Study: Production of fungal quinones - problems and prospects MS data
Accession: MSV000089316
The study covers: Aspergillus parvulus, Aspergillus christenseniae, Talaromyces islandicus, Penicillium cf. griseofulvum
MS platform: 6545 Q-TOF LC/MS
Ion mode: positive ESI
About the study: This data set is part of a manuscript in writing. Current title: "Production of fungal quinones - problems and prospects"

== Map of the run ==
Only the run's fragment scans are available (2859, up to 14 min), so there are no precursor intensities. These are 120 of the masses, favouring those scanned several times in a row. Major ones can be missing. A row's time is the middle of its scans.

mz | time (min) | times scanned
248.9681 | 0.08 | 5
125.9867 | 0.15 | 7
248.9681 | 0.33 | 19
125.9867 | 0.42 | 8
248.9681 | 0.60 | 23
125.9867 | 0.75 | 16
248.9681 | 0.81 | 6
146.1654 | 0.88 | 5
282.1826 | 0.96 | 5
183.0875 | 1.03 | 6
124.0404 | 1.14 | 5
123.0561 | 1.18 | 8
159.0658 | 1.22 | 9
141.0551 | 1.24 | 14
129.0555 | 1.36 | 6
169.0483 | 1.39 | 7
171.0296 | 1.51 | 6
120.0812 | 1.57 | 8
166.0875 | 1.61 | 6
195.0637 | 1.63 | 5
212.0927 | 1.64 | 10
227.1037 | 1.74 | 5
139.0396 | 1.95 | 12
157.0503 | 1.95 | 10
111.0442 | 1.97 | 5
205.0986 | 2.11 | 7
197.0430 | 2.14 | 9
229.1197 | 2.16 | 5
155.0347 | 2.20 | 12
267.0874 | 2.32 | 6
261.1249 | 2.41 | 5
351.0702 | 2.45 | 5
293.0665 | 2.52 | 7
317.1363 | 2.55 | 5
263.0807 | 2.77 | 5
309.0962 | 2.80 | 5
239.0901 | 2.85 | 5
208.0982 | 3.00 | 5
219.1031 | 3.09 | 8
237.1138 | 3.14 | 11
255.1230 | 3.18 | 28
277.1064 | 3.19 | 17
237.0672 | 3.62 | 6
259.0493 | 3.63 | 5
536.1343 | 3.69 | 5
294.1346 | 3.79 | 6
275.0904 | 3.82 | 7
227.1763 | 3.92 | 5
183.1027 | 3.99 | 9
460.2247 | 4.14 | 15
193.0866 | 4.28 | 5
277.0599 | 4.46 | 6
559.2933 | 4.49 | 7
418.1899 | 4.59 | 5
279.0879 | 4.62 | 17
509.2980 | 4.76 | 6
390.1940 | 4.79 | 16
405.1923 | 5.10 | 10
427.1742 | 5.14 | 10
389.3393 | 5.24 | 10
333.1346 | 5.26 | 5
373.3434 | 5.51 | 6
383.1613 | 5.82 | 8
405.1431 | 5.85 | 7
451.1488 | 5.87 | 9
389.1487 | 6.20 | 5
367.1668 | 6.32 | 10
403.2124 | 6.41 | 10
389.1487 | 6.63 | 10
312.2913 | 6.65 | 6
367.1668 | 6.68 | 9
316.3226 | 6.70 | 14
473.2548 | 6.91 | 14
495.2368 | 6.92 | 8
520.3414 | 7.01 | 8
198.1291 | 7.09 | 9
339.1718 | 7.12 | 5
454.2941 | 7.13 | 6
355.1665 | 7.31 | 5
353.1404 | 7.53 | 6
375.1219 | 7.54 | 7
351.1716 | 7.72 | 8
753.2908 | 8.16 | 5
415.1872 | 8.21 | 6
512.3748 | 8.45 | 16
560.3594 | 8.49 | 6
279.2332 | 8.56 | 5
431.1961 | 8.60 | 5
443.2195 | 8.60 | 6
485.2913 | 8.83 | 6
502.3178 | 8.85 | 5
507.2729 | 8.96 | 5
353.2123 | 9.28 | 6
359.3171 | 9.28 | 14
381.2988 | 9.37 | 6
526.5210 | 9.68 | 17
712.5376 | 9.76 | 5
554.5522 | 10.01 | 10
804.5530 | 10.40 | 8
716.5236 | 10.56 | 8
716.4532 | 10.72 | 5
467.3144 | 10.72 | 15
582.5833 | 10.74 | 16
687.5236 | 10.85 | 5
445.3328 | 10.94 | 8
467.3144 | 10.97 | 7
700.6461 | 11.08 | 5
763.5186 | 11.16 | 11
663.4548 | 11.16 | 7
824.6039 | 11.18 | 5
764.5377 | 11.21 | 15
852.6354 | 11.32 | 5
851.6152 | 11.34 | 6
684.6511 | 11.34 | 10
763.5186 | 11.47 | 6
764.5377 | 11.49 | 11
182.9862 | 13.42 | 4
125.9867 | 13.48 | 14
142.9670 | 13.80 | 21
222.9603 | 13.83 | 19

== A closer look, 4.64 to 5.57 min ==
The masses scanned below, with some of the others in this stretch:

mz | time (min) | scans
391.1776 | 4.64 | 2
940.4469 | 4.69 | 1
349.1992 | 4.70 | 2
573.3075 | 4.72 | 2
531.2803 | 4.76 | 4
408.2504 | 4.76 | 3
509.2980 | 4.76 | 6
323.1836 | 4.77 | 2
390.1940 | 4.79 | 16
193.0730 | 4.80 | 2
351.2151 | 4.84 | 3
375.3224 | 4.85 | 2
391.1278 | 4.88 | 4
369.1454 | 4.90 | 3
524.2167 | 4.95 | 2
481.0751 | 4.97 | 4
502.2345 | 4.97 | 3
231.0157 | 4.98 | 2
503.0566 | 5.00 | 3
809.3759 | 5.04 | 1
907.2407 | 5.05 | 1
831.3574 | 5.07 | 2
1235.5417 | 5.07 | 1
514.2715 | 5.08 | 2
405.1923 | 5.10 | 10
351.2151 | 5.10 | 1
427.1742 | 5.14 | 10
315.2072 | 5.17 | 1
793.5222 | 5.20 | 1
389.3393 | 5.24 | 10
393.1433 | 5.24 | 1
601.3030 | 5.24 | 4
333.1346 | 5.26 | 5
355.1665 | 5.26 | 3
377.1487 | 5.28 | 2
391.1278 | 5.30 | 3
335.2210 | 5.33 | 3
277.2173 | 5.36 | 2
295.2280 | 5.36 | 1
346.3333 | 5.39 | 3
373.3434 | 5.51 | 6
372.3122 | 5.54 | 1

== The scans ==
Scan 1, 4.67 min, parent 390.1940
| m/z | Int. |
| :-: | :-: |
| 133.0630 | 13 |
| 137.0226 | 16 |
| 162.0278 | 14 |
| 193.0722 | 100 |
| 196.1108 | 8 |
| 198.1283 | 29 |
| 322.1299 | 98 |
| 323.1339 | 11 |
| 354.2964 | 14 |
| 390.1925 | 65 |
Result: [M+H]+ of C22H23N5O2. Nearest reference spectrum Roquefortine C, c1ccc2c(c1)C1(C(C)(C)C=C)CC3C(=O)NC(=Cc4cnc[nH]4)C(=O)N3C1N2; the fit is partial, so an isomer is as likely. Belongs to Indoles and derivatives.
Fragment ions: m/z 193.0722 C8H9N4O2+ | m/z 198.1283 C14H16N+ | m/z 322.1299 C17H16N5O2+ (C5H8 lost) | m/z 390.1925 C22H24N5O2+ precursor

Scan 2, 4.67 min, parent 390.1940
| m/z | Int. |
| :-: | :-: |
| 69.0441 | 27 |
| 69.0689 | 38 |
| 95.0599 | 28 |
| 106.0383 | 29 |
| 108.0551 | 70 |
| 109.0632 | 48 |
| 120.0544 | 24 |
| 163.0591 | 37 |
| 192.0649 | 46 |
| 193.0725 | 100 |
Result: Level 3: C22H23N5O2 | [M+H]+ | Roquefortine C or isomer | [nH]1cncc1C=C1NC(=O)C2CC3(C(C)(C)C=C)c4ccccc4NC3N2C1=O Could also be C=CC(C)(C)C12Cc3c(O)nc(Cc4c[nH]cn4)c(=O)n3C1Nc1ccccc12. (Organoheterocyclic compounds > Indoles and derivatives).
Fragment ions: m/z 69.0441 C3H5N2+ | m/z 69.0689 C5H9+ | m/z 108.0551 C5H6N3+ | m/z 120.0544 C6H6N3+ | m/z 192.0649 C8H8N4O2+• | m/z 193.0725 C8H9N4O2+

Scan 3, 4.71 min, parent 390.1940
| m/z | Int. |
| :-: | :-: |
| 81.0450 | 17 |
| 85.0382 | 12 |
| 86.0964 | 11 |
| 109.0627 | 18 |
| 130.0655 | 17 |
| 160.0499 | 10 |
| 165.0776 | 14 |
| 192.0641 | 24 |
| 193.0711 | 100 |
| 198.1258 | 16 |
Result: Level 3: C22H23N5O2 | [M+H]+ | Roquefortine C or isomer | C=CC(C)(C)C12CC3C(=O)NC(=Cc4cnc[nH]4)C(=O)N3C1Nc1ccccc12. (Indoles and derivatives).
Fragment ions: m/z 81.0450 C4H5N2+ | m/z 109.0627 C5H7N3+• | m/z 130.0655 C9H8N+ | m/z 192.0641 C8H8N4O2+• | m/z 193.0711 C8H9N4O2+ | m/z 198.1258 C14H16N+

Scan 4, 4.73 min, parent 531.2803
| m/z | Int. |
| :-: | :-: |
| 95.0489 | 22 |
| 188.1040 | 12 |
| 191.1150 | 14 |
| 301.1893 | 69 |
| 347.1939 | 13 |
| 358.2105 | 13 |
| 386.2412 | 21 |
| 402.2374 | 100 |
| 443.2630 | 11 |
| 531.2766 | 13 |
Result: Likely formula C25H40N4O7 ([M+Na]+, ion C25H40N4NaO7+). Class: Carboxylic acids and derivatives.
Fragment ions: m/z 95.0489 C6H7O+ | m/z 188.1040 C10H15NNaO+ | m/z 191.1150 C9H16N2NaO+ | m/z 531.2766 C25H40N4NaO7+ precursor

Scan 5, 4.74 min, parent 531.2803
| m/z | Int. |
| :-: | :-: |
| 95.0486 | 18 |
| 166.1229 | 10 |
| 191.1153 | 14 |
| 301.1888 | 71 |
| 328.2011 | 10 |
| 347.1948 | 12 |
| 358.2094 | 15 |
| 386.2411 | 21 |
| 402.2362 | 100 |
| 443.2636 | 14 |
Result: Likely formula C25H40N4O7 ([M+Na]+, ion C25H40N4NaO7+). Class: Carboxylic acids and derivatives.
Fragment ions: m/z 95.0486 C6H7O+ | m/z 166.1229 C10H16NO+ | m/z 191.1153 C9H16N2NaO+ | m/z 402.2362 C20H33N3NaO4+

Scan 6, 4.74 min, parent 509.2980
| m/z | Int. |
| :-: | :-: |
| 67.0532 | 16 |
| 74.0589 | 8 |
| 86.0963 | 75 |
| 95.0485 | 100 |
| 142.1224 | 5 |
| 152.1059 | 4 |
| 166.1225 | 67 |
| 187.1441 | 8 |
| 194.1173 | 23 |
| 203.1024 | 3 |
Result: Appears at about the same time as scan 4, and the two masses fit one molecule, C25H40N4O7, as [M+Na]+ there and [M+H]+ here. The ion is then C25H41N4O7+.
Fragment ions: m/z 67.0532 C5H7+ | m/z 74.0589 C3H8NO+ | m/z 86.0963 C5H12N+ | m/z 95.0485 C6H7O+ | m/z 142.1224 C8H16NO+ | m/z 152.1059 C9H14NO+ | m/z 166.1225 C10H16NO+ | m/z 187.1441 C9H19N2O2+ | m/z 194.1173 C11H16NO2+

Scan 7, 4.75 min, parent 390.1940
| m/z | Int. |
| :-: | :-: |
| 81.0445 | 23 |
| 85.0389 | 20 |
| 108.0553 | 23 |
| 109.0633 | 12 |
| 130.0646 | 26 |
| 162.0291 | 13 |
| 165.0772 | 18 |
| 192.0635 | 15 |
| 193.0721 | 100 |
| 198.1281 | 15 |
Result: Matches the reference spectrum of Roquefortine C. Formula C22H23N5O2, ion [M+H]+, structure O=C1NC(=Cc2cnc[nH]2)C(=O)N2C1CC1(C(C)(C)C=C)c3ccccc3NC21. Could also be C=CC(C)(C)C12Cc3c(O)nc(Cc4c[nH]cn4)c(=O)n3C1Nc1ccccc12. Compound class: Organoheterocyclic compounds > Indoles and derivatives.
Fragment ions: m/z 81.0445 C4H5N2+ | m/z 85.0389 C3H5N2O+ | m/z 108.0553 C5H6N3+ | m/z 130.0646 C9H8N+ | m/z 162.0291 C7H4N3O2+ | m/z 165.0772 C7H9N4O+ | m/z 192.0635 C8H8N4O2+• | m/z 193.0721 C8H9N4O2+ | m/z 198.1281 C14H16N+

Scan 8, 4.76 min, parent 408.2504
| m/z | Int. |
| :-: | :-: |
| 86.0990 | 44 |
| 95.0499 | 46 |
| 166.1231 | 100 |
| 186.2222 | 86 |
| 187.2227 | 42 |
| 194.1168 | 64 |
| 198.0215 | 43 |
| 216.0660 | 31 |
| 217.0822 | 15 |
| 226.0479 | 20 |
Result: By mass alone: 166.1231 C10H16NO+, 95.0499 C6H7O+.

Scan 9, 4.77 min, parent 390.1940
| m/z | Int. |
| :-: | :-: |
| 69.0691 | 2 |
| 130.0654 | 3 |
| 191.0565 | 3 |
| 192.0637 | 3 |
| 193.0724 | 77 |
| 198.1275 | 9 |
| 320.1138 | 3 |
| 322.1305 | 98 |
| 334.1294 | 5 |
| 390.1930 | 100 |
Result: Neutral formula C22H23N5O2 ([M+H]+); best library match Roquefortine C, SMILES C=CC(C)(C)C12CC3C(=O)NC(=Cc4cnc[nH]4)C(=O)N3C1Nc1ccccc12. Compound class: Organoheterocyclic compounds > Indoles and derivatives.
Fragment ions: m/z 130.0654 C9H8N+ | m/z 191.0565 C8H7N4O2+ | m/z 193.0724 C8H9N4O2+ | m/z 198.1275 C14H16N+ | m/z 320.1138 C17H14N5O2+ from *C12CC3C(=O)NC(=Cc4cnc[nH]4)C(=O)N3C1Nc1ccccc12 | m/z 322.1305 C17H16N5O2+ from *C12CC3C(=O)NC(=Cc4cnc[nH]4)C(=O)N3C1Nc1ccccc12 | m/z 334.1294 C18H16N5O2+ (C4H8 lost) | m/z 390.1930 C22H24N5O2+ precursor

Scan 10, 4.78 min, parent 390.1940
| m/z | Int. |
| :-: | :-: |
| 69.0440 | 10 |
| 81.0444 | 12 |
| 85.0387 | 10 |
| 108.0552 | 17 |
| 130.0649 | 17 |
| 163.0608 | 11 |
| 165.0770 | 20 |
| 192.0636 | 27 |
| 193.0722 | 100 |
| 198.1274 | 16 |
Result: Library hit: Roquefortine C; C22H23N5O2; [M+H]+; C=CC(C)(C)C12CC3C(=O)NC(=Cc4cnc[nH]4)C(=O)N3C1Nc1ccccc12. Alternative with the same formula: C=CC(C)(C)C12Cc3c(O)nc(Cc4c[nH]cn4)c(=O)n3C1Nc1ccccc12. Belongs to Organoheterocyclic compounds / Indoles and derivatives.
Fragment ions: m/z 69.0440 C3H5N2+ | m/z 81.0444 C4H5N2+ | m/z 85.0387 C3H5N2O+ | m/z 108.0552 C5H6N3+ | m/z 130.0649 C9H8N+ | m/z 163.0608 C7H7N4O+ | m/z 165.0770 C7H9N4O+ | m/z 192.0636 C8H8N4O2+• | m/z 193.0722 C8H9N4O2+ | m/z 198.1274 C14H16N+

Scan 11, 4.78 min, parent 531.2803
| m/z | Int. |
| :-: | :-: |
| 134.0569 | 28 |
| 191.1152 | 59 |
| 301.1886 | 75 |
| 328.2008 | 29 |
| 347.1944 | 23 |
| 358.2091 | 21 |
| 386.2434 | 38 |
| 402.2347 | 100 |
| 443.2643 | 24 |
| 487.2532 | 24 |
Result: Likely formula C25H40N4O7 ([M+Na]+, ion C25H40N4NaO7+). Class: Carboxylic acids and derivatives.
Fragment ions: m/z 134.0569 C6H9NNaO+ | m/z 191.1152 C9H16N2NaO+ | m/z 386.2434 C22H32N3O3+ | m/z 402.2347 C20H33N3NaO4+

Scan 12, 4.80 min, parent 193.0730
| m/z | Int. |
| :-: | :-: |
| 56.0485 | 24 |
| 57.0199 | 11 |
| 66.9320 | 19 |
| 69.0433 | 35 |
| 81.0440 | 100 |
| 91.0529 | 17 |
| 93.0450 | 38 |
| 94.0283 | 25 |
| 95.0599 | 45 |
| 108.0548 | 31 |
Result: The ion is C8H9N4O2+. Possibly formed in the source.
Fragment ions: m/z 56.0485 C3H6N+ | m/z 69.0433 C3H5N2+ | m/z 81.0440 C4H5N2+ | m/z 93.0450 C5H5N2+ | m/z 94.0283 C5H4NO+ (C3H5N3O lost) | m/z 95.0599 C5H7N2+ (C3H2N2O2 lost) | m/z 108.0548 C5H6N3+ (C3H3NO2 lost)

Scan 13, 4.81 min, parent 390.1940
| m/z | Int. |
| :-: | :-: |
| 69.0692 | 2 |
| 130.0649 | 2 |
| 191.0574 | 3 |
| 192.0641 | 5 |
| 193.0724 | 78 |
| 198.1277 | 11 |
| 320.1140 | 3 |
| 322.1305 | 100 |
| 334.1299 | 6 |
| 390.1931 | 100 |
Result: [M+H]+, C22H23N5O2, C1C2C(=O)NC(=Cc3cnc[nH]3)C(=O)N2C2Nc3ccccc3C12C(C)(C)C=C, Roquefortine C [level 2]. Class: Organoheterocyclic compounds > Indoles and derivatives.
Fragment ions: m/z 130.0649 C9H8N+ | m/z 193.0724 C8H9N4O2+ | m/z 198.1277 C14H16N+ | m/z 320.1140 C17H14N5O2+ from *C12CC3C(=O)NC(=Cc4cnc[nH]4)C(=O)N3C1Nc1ccccc12 | m/z 322.1305 C17H16N5O2+ from *C12CC3C(=O)NC(=Cc4cnc[nH]4)C(=O)N3C1Nc1ccccc12 | m/z 334.1299 C18H16N5O2+ (C4H8 lost) | m/z 390.1931 C22H24N5O2+ precursor

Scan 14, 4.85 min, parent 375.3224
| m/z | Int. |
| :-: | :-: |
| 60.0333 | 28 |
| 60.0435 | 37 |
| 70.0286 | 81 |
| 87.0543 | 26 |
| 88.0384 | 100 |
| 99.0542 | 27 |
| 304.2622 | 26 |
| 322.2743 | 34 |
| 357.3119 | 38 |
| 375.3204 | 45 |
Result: Likely formula C20H42N2O4 ([M+H]+, ion C20H43N2O4+). A better scan would help confirm this.
Fragment ions: m/z 60.0435 C2H6NO+ | m/z 70.0286 C3H4NO+ | m/z 87.0543 C3H7N2O+ | m/z 88.0384 C3H6NO2+ | m/z 99.0542 C4H7N2O+ | m/z 304.2622 C20H34NO+ | m/z 322.2743 C20H36NO2+ (2 H2O + NH3 lost) | m/z 357.3119 C20H41N2O3+ (H2O lost) | m/z 375.3204 C20H43N2O4+ precursor

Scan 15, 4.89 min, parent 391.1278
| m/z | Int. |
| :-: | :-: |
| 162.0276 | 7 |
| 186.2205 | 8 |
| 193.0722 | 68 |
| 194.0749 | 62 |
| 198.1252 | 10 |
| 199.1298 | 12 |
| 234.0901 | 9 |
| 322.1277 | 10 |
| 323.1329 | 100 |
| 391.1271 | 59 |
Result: Ion formula probably C20H20N2NaO5+. Another ion of the same compound would help confirm this.

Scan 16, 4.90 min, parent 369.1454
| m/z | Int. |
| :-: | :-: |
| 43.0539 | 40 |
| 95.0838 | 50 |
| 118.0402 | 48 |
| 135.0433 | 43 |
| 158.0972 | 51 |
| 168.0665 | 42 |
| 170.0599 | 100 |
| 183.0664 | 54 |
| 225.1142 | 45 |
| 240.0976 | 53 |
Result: Likely formula C20H20N2O5 ([M+H]+, ion C20H21N2O5+). A better scan would help confirm this.
Fragment ions: m/z 43.0539 C3H7+ | m/z 118.0402 C8H6O+• | m/z 135.0433 C8H7O2+ | m/z 168.0665 C11H8N2+• | m/z 170.0599 C11H8NO+ | m/z 183.0664 C12H9NO+• | m/z 225.1142 C15H15NO+• | m/z 240.0976 C12H16O5+•

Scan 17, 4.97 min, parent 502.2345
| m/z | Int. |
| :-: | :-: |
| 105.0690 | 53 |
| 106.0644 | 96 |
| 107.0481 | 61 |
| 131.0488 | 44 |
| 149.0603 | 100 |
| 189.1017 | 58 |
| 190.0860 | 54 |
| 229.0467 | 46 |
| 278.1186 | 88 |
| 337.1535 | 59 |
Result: By mass alone: 106.0644 C7H8N+.

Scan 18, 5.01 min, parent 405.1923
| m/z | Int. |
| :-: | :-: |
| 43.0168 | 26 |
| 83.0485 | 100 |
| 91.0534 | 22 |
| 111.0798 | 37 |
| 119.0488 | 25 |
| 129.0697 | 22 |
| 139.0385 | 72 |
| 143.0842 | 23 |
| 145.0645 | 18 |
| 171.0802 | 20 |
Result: Tentative: Asteltoxin C (C22H28O7, [M+H]+), COc1cc(=O)oc(C=CC=CC=CC2OC3OC(C)C(C)(O)C3(C)C2O)c1C, or a close isomer. Class: Organoheterocyclic compounds / Furofurans.
Fragment ions: m/z 43.0168 C2H3O+ | m/z 83.0485 C5H7O+ | m/z 91.0534 C7H7+ | m/z 111.0798 C7H11O+ | m/z 119.0488 C8H7O+ | m/z 129.0697 C10H9+ | m/z 139.0385 C7H7O3+ | m/z 143.0842 C11H11+ | m/z 145.0645 C10H9O+ | m/z 171.0802 C12H11O+

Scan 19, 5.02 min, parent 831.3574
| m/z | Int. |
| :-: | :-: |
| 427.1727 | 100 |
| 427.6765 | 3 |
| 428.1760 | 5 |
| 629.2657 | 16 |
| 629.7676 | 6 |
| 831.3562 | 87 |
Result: Comes out with scan 18, and together they fit one molecule, C22H28O7, as [M+H]+ there and [2M+Na]+ here. That would make the ion C44H56NaO14+.
Fragment ions: m/z 629.2657 C35H42NaO9+ | m/z 831.3562 C44H56NaO14+ precursor

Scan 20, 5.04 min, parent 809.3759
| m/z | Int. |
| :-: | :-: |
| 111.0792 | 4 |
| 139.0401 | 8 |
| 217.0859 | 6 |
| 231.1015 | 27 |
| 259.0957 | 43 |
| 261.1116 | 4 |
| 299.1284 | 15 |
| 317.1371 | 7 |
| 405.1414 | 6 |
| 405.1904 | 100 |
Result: Appears at about the same time as scan 18, and the two masses fit one molecule, C22H28O7, as [M+H]+ there and [2M+H]+ here. The ion is then C44H57O14+.
Fragment ions: m/z 111.0792 C7H11O+ | m/z 217.0859 C13H13O3+ | m/z 231.1015 C14H15O3+ | m/z 259.0957 C15H15O4+ | m/z 261.1116 C15H17O4+ | m/z 299.1284 C18H19O4+ | m/z 317.1371 C18H21O5+ | m/z 405.1904 C22H29O7+

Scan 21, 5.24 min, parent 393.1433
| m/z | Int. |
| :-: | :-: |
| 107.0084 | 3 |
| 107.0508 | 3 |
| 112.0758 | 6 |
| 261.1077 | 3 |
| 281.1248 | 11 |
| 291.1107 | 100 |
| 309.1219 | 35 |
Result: Ion formula probably C20H22N2NaO5+. Class: Isoindoles and derivatives. A better scan would help confirm this.
Fragment ions: m/z 112.0758 C6H10NO+ | m/z 281.1248 C15H18N2NaO2+
Chance of each structure for C20H22N2O5 [M+Na]+: Speradine D, CC(=O)CC(=O)N1C(=O)C2C(Cc3cccc4c3C2(O)C(=O)N4C)C1(C)C (0.29) | not listed (0.71)

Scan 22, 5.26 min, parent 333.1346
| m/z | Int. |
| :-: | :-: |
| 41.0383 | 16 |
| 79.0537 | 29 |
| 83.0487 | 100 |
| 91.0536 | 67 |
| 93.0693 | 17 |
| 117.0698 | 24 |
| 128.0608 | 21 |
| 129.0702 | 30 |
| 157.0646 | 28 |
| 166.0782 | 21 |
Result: Likely formula C18H20O6 ([M+H]+, ion C18H21O6+).
Fragment ions: m/z 41.0383 C3H5+ | m/z 79.0537 C6H7+ | m/z 83.0487 C5H7O+ | m/z 91.0536 C7H7+ | m/z 93.0693 C7H9+ | m/z 117.0698 C9H9+ | m/z 128.0608 C10H8+• | m/z 129.0702 C10H9+ | m/z 157.0646 C11H9O+ | m/z 166.0782 C13H10+•

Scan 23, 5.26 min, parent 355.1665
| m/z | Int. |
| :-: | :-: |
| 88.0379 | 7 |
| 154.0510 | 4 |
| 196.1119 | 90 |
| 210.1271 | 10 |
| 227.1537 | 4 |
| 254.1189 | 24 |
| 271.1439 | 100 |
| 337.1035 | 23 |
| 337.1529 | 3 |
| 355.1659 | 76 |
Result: Likely formula C20H22N2O4 ([M+H]+, ion C20H23N2O4+).
Fragment ions: m/z 88.0379 C3H6NO2+ | m/z 196.1119 C14H14N+ | m/z 210.1271 C15H16N+ | m/z 227.1537 C15H19N2+ | m/z 271.1439 C16H19N2O2+ (C4H4O2 lost) | m/z 355.1659 C20H23N2O4+ precursor

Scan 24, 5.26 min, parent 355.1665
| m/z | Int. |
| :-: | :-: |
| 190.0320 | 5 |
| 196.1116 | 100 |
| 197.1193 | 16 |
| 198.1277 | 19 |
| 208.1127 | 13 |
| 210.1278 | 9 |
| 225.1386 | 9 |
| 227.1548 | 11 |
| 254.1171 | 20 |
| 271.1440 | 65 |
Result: Likely formula C20H22N2O4 ([M+H]+, ion C20H23N2O4+).
Fragment ions: m/z 196.1116 C14H14N+ | m/z 197.1193 C14H15N+• | m/z 198.1277 C14H16N+ | m/z 208.1127 C15H14N+ | m/z 210.1278 C15H16N+ | m/z 225.1386 C15H17N2+ | m/z 227.1548 C15H19N2+ | m/z 254.1171 C16H16NO2+ | m/z 271.1440 C16H19N2O2+ (C4H4O2 lost)

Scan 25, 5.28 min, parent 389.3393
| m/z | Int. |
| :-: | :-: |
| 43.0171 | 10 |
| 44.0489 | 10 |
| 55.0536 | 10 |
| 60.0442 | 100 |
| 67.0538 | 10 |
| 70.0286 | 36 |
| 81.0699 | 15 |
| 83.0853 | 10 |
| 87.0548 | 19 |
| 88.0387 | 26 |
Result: Likely formula C21H44N2O4 ([M+H]+, ion C21H45N2O4+).
Fragment ions: m/z 43.0171 C2H3O+ | m/z 44.0489 C2H6N+ | m/z 55.0536 C4H7+ | m/z 60.0442 C2H6NO+ | m/z 67.0538 C5H7+ | m/z 70.0286 C3H4NO+ | m/z 81.0699 C6H9+ | m/z 83.0853 C6H11+ | m/z 87.0548 C3H7N2O+ | m/z 88.0387 C3H6NO2+

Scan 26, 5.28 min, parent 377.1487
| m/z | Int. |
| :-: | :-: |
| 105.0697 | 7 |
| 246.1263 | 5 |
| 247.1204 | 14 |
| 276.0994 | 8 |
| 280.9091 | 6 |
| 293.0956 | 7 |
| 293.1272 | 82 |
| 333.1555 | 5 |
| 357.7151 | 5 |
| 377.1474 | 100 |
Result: Elutes with scan 23, and the two masses fit one molecule, C20H22N2O4, as [M+H]+ there and [M+Na]+ here. The ion is then C20H22N2NaO4+.
Fragment ions: m/z 105.0697 C8H9+ | m/z 333.1555 C19H22N2NaO2+ (CO2 lost) | m/z 377.1474 C20H22N2NaO4+ precursor

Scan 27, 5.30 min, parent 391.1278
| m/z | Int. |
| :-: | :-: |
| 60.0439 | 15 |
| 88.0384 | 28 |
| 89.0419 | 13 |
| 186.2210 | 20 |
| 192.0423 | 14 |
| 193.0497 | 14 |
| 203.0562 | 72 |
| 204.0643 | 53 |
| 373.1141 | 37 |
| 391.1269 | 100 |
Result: Likely formula C20H20N2O5 ([M+Na]+, ion C20H20N2NaO5+). Another ion of the same compound would help confirm this.
Fragment ions: m/z 60.0439 C2H6NO+ | m/z 88.0384 C3H6NO2+ | m/z 193.0497 C10H9O4+ | m/z 203.0562 C12H8N2Na+ | m/z 204.0643 C11H10NO3+ | m/z 373.1141 C20H18N2NaO4+ (H2O lost) | m/z 391.1269 C20H20N2NaO5+ precursor

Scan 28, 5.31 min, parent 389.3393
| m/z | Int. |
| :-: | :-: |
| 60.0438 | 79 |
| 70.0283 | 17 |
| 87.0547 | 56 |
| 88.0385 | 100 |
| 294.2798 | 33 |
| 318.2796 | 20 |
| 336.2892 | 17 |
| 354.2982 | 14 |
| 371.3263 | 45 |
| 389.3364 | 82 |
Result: Likely formula C21H44N2O4 ([M+H]+, ion C21H45N2O4+).
Fragment ions: m/z 60.0438 C2H6NO+ | m/z 70.0283 C3H4NO+ | m/z 87.0547 C3H7N2O+ | m/z 88.0385 C3H6NO2+ | m/z 294.2798 C19H36NO+ | m/z 318.2796 C21H36NO+ | m/z 336.2892 C21H38NO2+ (2 H2O + NH3 lost) | m/z 354.2982 C21H40NO3+ (H2O + NH3 lost) | m/z 371.3263 C21H43N2O3+ (H2O lost) | m/z 389.3364 C21H45N2O4+ precursor

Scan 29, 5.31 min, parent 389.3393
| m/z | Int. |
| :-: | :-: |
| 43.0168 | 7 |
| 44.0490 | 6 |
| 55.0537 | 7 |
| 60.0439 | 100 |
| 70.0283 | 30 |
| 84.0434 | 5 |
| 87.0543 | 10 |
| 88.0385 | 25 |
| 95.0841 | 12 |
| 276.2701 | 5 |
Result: Likely formula C21H44N2O4 ([M+H]+, ion C21H45N2O4+).
Fragment ions: m/z 43.0168 C2H3O+ | m/z 44.0490 C2H6N+ | m/z 55.0537 C4H7+ | m/z 60.0439 C2H6NO+ | m/z 70.0283 C3H4NO+ | m/z 84.0434 C4H6NO+ | m/z 87.0543 C3H7N2O+ | m/z 88.0385 C3H6NO2+ | m/z 95.0841 C7H11+

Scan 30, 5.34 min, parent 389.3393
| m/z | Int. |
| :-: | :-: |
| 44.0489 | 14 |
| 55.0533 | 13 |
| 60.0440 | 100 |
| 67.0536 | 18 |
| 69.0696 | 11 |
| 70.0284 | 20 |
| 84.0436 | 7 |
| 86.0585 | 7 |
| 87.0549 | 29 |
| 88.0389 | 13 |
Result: Likely formula C21H44N2O4 ([M+H]+, ion C21H45N2O4+).
Fragment ions: m/z 44.0489 C2H6N+ | m/z 55.0533 C4H7+ | m/z 60.0440 C2H6NO+ | m/z 67.0536 C5H7+ | m/z 69.0696 C5H9+ | m/z 70.0284 C3H4NO+ | m/z 84.0436 C4H6NO+ | m/z 86.0585 C4H8NO+ | m/z 87.0549 C3H7N2O+ | m/z 88.0389 C3H6NO2+

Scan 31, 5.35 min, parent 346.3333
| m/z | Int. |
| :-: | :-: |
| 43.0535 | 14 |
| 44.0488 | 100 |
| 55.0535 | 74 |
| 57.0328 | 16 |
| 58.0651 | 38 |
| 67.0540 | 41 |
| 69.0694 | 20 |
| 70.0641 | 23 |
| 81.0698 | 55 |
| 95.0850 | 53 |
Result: Likely formula C20H43NO3 ([M+H]+, ion C20H44NO3+).
Fragment ions: m/z 43.0535 C3H7+ | m/z 44.0488 C2H6N+ | m/z 55.0535 C4H7+ | m/z 57.0328 C3H5O+ | m/z 58.0651 C3H8N+ | m/z 67.0540 C5H7+ | m/z 69.0694 C5H9+ | m/z 70.0641 C4H8N+ | m/z 81.0698 C6H9+ | m/z 95.0850 C7H11+

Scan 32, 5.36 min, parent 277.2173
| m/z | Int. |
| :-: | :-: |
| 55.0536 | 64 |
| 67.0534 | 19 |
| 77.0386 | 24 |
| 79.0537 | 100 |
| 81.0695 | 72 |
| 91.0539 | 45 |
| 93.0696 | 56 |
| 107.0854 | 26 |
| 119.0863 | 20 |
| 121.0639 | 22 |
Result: The ion is C18H29O2+.
Fragment ions: m/z 55.0536 C4H7+ | m/z 67.0534 C5H7+ | m/z 77.0386 C6H5+ | m/z 79.0537 C6H7+ | m/z 81.0695 C6H9+ | m/z 91.0539 C7H7+ | m/z 93.0696 C7H9+ | m/z 107.0854 C8H11+ | m/z 119.0863 C9H11+ | m/z 121.0639 C8H9O+

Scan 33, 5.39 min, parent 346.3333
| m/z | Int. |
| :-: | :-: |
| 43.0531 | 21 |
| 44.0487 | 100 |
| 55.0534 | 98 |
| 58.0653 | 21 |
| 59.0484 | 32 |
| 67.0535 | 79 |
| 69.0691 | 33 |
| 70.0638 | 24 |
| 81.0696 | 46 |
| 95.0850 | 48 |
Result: Likely formula C20H43NO3 ([M+H]+, ion C20H44NO3+).
Fragment ions: m/z 43.0531 C3H7+ | m/z 44.0487 C2H6N+ | m/z 55.0534 C4H7+ | m/z 58.0653 C3H8N+ | m/z 59.0484 C3H7O+ | m/z 67.0535 C5H7+ | m/z 69.0691 C5H9+ | m/z 70.0638 C4H8N+ | m/z 81.0696 C6H9+ | m/z 95.0850 C7H11+

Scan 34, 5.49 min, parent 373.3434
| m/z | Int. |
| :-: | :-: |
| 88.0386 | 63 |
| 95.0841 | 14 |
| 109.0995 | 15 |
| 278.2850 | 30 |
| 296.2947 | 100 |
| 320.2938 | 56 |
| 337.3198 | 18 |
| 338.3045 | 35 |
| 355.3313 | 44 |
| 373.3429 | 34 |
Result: Likely formula C21H44N2O3 ([M+H]+, ion C21H45N2O3+). Class: Fatty Acyls.
Fragment ions: m/z 88.0386 C3H6NO2+ | m/z 95.0841 C7H11+ | m/z 278.2850 C19H36N+ | m/z 296.2947 C19H38NO+ (C2H7NO2 lost) | m/z 320.2938 C21H38NO+ (2 H2O + NH3 lost) | m/z 337.3198 C21H41N2O+ (2 H2O lost) | m/z 338.3045 C21H40NO2+ (H2O + NH3 lost) | m/z 355.3313 C21H43N2O2+ (H2O lost) | m/z 373.3429 C21H45N2O3+ precursor

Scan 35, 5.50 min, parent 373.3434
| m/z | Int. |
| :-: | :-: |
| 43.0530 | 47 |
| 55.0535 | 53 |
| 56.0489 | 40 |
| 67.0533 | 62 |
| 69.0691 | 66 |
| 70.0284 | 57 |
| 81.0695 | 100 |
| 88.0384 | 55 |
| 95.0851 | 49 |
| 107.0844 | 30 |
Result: Likely formula C21H44N2O3 ([M+H]+, ion C21H45N2O3+). Class: Fatty Acyls.
Fragment ions: m/z 43.0530 C3H7+ | m/z 55.0535 C4H7+ | m/z 56.0489 C3H6N+ | m/z 67.0533 C5H7+ | m/z 69.0691 C5H9+ | m/z 70.0284 C3H4NO+ | m/z 81.0695 C6H9+ | m/z 88.0384 C3H6NO2+ | m/z 95.0851 C7H11+ | m/z 107.0844 C8H11+

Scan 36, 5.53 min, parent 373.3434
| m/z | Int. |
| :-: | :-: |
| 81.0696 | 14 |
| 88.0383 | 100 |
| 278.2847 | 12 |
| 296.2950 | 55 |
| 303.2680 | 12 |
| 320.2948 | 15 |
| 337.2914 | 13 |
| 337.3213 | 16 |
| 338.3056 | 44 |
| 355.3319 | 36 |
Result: Likely formula C21H44N2O3 ([M+H]+, ion C21H45N2O3+). Class: Fatty Acyls.
Fragment ions: m/z 81.0696 C6H9+ | m/z 88.0383 C3H6NO2+ | m/z 278.2847 C19H36N+ | m/z 296.2950 C19H38NO+ (C2H7NO2 lost) | m/z 320.2948 C21H38NO+ (2 H2O + NH3 lost) | m/z 337.3213 C21H41N2O+ (2 H2O lost) | m/z 338.3056 C21H40NO2+ (H2O + NH3 lost) | m/z 355.3319 C21H43N2O2+ (H2O lost)

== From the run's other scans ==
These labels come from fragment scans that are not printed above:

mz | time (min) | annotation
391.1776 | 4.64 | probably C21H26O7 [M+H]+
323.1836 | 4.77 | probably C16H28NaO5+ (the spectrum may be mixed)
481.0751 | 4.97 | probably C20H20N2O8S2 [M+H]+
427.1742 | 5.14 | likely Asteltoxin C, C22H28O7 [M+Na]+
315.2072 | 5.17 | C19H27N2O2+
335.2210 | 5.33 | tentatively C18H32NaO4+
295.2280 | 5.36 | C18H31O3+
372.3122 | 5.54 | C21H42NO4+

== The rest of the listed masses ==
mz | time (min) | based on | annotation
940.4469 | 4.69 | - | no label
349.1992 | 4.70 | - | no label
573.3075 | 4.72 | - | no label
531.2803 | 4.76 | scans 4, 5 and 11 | probably C25H40N4O7 [M+Na]+
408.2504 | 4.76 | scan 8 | no label
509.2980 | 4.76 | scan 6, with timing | probably [M+H]+ of the molecule that gives 531.2803 (C25H40N4O7)
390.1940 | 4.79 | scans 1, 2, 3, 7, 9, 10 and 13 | putatively Roquefortine C or an isomer, C22H23N5O2 [M+H]+
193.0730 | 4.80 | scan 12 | C8H9N4O2+
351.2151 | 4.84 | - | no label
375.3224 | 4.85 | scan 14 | probably C20H42N2O4 [M+H]+
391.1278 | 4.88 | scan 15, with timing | probably [M+Na]+ of the molecule that gives 369.1454 (C20H20N2O5)
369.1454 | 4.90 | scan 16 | probably C20H20N2O5 [M+H]+
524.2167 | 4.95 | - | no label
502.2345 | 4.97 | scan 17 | no label
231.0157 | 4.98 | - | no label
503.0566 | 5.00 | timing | probably [M+Na]+ of the molecule that gives 481.0751 (C20H20N2O8S2)
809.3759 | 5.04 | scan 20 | tentatively C44H57O14+
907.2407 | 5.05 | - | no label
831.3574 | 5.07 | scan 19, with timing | probably [2M+Na]+ of the molecule that gives 427.1742 (likely Asteltoxin C)
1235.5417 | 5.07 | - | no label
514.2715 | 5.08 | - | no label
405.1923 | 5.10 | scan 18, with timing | probably [M+H]+ of the molecule that gives 427.1742 (likely Asteltoxin C)
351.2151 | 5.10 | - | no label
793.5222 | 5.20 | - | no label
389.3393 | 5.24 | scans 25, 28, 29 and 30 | probably C21H44N2O4 [M+H]+
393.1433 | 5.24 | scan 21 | tentatively C20H22N2NaO5+
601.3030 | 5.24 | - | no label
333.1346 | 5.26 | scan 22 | probably C18H20O6 [M+H]+
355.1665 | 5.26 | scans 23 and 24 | probably C20H22N2O4 [M+H]+
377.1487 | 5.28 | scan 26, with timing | probably [M+Na]+ of the molecule that gives 355.1665 (C20H22N2O4)
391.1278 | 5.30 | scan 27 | probably C20H20N2O5 [M+Na]+
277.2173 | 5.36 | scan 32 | C18H29O2+
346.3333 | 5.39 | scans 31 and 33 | probably C20H43NO3 [M+H]+
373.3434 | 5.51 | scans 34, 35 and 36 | probably C21H44N2O3 [M+H]+

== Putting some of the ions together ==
- At 4.76 min, 2 masses probably come from one molecule, C25H40N4O7: 531.2803 [M+Na]+ and 509.2980 [M+H]+.
- At 4.90 min, 2 masses probably come from one molecule, C20H20N2O5: 369.1454 [M+H]+ and 391.1278 [M+Na]+.
- At 4.97 min, 2 masses probably come from one molecule, C20H20N2O8S2: 481.0751 [M+H]+ and 503.0566 [M+Na]+.
- At 5.14 min, 3 masses probably come from one molecule, likely Asteltoxin C (C22H28O7): 427.1742 [M+Na]+, 405.1923 [M+H]+ and 831.3574 [2M+Na]+.
- At 5.26 min, 2 masses probably come from one molecule, C20H22N2O4: 355.1665 [M+H]+ and 377.1487 [M+Na]+.